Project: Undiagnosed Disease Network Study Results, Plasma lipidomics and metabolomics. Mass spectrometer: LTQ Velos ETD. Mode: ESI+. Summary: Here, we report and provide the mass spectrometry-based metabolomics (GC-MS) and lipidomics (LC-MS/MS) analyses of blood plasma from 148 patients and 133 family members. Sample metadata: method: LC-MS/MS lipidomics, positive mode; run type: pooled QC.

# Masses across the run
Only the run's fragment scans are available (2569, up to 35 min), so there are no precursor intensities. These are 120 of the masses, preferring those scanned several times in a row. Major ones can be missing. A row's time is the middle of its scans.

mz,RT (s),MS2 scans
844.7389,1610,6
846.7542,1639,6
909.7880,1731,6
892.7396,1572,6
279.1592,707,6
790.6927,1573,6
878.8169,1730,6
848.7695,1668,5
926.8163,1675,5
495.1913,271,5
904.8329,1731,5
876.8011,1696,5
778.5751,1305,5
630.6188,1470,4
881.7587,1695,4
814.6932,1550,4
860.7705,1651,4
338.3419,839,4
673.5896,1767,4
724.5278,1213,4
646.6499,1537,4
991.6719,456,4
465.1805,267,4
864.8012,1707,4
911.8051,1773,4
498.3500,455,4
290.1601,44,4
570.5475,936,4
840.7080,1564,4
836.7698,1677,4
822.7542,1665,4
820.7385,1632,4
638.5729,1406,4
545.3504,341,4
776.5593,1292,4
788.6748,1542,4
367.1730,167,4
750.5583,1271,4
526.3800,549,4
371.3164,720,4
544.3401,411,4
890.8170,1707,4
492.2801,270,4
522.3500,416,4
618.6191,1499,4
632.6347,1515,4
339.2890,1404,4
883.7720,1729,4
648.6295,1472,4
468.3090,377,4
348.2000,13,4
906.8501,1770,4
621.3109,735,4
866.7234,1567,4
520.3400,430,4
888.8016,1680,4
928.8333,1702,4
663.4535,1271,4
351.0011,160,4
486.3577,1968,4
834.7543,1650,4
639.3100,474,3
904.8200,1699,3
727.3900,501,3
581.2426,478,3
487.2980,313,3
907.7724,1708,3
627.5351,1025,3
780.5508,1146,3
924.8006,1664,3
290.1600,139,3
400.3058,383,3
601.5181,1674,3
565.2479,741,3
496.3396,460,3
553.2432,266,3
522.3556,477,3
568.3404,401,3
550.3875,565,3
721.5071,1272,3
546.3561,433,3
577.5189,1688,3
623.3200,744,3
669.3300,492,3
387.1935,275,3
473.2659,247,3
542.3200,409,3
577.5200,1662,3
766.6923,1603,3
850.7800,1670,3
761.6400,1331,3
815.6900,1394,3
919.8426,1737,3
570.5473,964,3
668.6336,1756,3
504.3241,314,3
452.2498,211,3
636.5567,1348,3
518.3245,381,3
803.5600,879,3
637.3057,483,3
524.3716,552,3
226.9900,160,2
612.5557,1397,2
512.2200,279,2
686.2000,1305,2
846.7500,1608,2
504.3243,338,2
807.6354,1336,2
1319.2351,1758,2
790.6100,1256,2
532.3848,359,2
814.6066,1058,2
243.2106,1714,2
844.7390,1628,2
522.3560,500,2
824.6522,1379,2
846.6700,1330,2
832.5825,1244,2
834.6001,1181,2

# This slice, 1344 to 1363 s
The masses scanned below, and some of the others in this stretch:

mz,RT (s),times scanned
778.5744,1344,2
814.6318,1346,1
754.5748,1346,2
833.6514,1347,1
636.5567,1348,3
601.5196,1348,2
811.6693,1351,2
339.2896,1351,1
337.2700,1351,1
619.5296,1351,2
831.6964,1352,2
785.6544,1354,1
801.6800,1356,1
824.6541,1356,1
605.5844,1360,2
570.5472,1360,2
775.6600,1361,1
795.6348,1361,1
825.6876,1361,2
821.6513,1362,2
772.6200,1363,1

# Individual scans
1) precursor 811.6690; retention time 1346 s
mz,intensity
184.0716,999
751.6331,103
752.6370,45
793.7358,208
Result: Ion formula C47H92N2O6P+; adduct and structure open.

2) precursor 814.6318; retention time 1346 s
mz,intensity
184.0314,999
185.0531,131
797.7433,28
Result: C46H89NO8P+; most likely C46H88NO8P as [M+H]+. No structure assigned. Class: Glycerophospholipids.

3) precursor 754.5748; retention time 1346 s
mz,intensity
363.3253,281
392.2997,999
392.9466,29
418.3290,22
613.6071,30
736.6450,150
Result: Best ion formula, uncertain: C43H81NO7P+.

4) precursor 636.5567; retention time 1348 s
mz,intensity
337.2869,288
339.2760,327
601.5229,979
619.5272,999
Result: Best ion formula, uncertain: C39H74NO5+. A better scan would help confirm this.

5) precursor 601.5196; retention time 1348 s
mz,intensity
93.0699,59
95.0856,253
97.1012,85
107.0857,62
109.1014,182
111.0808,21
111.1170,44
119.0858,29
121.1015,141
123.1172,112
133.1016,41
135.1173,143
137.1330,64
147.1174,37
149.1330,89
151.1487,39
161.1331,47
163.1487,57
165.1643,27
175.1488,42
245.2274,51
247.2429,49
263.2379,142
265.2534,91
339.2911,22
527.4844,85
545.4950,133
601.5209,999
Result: Best ion formula, uncertain: C39H69O4+.
Fragment ions:
93.0699: C7H9+
95.0856: C7H11+
97.1012: C7H13+
107.0857: C8H11+
109.1014: C8H13+
111.0808: C7H11O+
111.1170: C8H15+
119.0858: C9H11+
121.1015: C9H13+
123.1172: C9H15+
133.1016: C10H13+
135.1173: C10H15+
137.1330: C10H17+
147.1174: C11H15+
149.1330: C11H17+
151.1487: C11H19+
161.1331: C12H17+
163.1487: C12H19+
165.1643: C12H21+
175.1488: C13H19+
245.2274: C18H29+
247.2429: C18H31+
263.2379: C18H31O+
265.2534: C18H33O+
339.2911: C21H39O3+
527.4844: C36H63O2+ (loss of C3H6O2)
545.4950: C36H65O3+ (loss of C3H4O)
601.5209: C39H69O4+ precursor

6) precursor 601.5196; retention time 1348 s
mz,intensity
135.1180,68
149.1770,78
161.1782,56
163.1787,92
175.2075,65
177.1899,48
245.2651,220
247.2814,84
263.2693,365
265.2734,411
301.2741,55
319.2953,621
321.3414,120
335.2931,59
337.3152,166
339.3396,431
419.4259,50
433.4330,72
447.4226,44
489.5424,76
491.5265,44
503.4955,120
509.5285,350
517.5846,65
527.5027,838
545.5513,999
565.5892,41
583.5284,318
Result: Best ion formula, uncertain: C39H69O4+.

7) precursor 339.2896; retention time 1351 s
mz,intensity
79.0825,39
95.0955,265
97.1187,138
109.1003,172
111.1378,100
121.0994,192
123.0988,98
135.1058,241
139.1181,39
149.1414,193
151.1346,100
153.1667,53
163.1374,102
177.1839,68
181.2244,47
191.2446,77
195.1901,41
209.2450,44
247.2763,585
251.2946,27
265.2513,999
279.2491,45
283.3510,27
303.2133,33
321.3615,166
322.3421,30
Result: Best ion formula, uncertain: C21H39O3+. A better scan would help confirm this.

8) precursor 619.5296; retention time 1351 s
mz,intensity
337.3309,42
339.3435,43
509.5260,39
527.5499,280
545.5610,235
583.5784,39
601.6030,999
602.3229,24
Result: Likely inorganic or metal-containing ion.

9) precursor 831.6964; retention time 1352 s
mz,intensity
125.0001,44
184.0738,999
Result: C47H96N2O7P+; most likely C47H95N2O7P as [M+H]+. No structure assigned.
Fragment ions:
125.0001: C2H6O4P+
184.0738: C5H15NO4P+

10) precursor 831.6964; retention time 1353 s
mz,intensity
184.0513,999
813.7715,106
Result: Probably SM 42:1;O3, C47H95N2O7P, as [M+H]+. A better scan would help confirm this.
Fragment ions:
184.0513: C12H8O2+•

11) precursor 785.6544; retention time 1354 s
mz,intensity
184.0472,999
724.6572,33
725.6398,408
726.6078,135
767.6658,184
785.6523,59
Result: Best ion formula, uncertain: C45H90N2O6P+. A better scan would help confirm this.

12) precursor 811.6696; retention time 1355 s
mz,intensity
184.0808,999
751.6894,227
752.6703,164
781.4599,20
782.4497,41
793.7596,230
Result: Best ion formula, uncertain: C47H92N2O6P+. A better scan would help confirm this.

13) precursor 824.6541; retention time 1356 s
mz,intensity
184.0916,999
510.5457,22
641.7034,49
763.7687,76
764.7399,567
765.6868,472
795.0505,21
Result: Best ion formula, uncertain: C48H91NO7P+. A better scan would help confirm this. Much of the strong signal is not assigned to this ion.

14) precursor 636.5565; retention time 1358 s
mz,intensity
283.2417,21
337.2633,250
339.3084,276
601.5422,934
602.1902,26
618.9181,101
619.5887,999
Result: Best ion formula, uncertain: C39H74NO5+. Much of the strong signal is not assigned to this ion.

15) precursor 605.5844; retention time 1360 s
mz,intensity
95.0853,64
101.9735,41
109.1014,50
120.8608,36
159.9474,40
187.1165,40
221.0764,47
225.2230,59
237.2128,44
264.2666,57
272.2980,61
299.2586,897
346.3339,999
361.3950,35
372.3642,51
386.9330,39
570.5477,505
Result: Likely inorganic or metal-containing ion. A better scan would help confirm this.

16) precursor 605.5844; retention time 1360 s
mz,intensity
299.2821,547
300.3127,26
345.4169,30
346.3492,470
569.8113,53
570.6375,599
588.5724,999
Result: Likely inorganic or metal-containing ion. A better scan would help confirm this.

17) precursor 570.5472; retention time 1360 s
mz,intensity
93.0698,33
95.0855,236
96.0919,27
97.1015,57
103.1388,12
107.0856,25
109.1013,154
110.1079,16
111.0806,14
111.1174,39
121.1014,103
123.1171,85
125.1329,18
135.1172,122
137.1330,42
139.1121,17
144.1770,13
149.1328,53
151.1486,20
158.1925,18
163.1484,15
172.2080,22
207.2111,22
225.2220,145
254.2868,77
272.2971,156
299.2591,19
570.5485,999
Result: Fragments with one fitting formula: 163.1484 C12H19+, 151.1486 C11H19+, 149.1328 C11H17+, 139.1121 C9H15O+, 137.1330 C10H17+, 135.1172 C10H15+, 125.1329 C9H17+, 123.1171 C9H15+, 121.1014 C9H13+, 111.1174 C8H15+, 111.0806 C7H11O+, 109.1013 C8H13+, 107.0856 C8H11+, 97.1015 C7H13+, 95.0855 C7H11+, 93.0698 C7H9+.

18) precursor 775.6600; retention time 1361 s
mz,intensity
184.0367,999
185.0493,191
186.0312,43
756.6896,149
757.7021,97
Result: Tentatively the lipid SM 39:1;O2 (C44H89N2O6P, [M+H]+). What was isolated is the M+2 isotope of that ion.

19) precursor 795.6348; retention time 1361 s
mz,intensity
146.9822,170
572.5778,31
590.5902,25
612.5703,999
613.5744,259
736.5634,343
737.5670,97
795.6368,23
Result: C44H89N2NaO6P+; most likely C44H89N2O6P as [M+Na]+. No structure assigned. Class: Sphingolipids.
Fragment ions:
146.9822: C2H5NaO4P+
736.5634: C41H80NNaO6P+ (loss of C3H9N)
795.6368: C44H89N2NaO6P+ precursor

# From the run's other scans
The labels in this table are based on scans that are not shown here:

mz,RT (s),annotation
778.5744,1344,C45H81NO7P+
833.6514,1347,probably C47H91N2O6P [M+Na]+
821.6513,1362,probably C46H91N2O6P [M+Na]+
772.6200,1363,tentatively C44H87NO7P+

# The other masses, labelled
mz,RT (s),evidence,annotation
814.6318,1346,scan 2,probably C46H88NO8P [M+H]+
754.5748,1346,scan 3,tentatively C43H81NO7P+
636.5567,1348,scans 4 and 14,tentatively C39H74NO5+
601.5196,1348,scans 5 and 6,tentatively C39H69O4+
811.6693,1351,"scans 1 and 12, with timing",probably [M+H]+ of the molecule that gives 833.6514 (C47H91N2O6P)
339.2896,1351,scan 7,tentatively C21H39O3+
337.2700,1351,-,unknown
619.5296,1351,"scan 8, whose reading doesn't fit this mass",unknown
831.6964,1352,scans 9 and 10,"likely SM 42:1;O3, C47H95N2O7P [M+H]+"
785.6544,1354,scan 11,tentatively C45H90N2O6P+
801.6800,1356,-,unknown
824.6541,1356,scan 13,tentatively C48H91NO7P+ (the spectrum may be mixed)
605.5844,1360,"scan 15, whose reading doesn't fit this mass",unknown
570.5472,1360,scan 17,unknown
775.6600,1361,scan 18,perhaps an isotope peak of C44H90N2O6P+
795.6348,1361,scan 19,probably C44H89N2O6P [M+Na]+
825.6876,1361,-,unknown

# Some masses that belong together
- At 1347 s, 2 masses probably come from one molecule, C47H91N2O6P: 833.6514 [M+Na]+ and 811.6693 [M+H]+.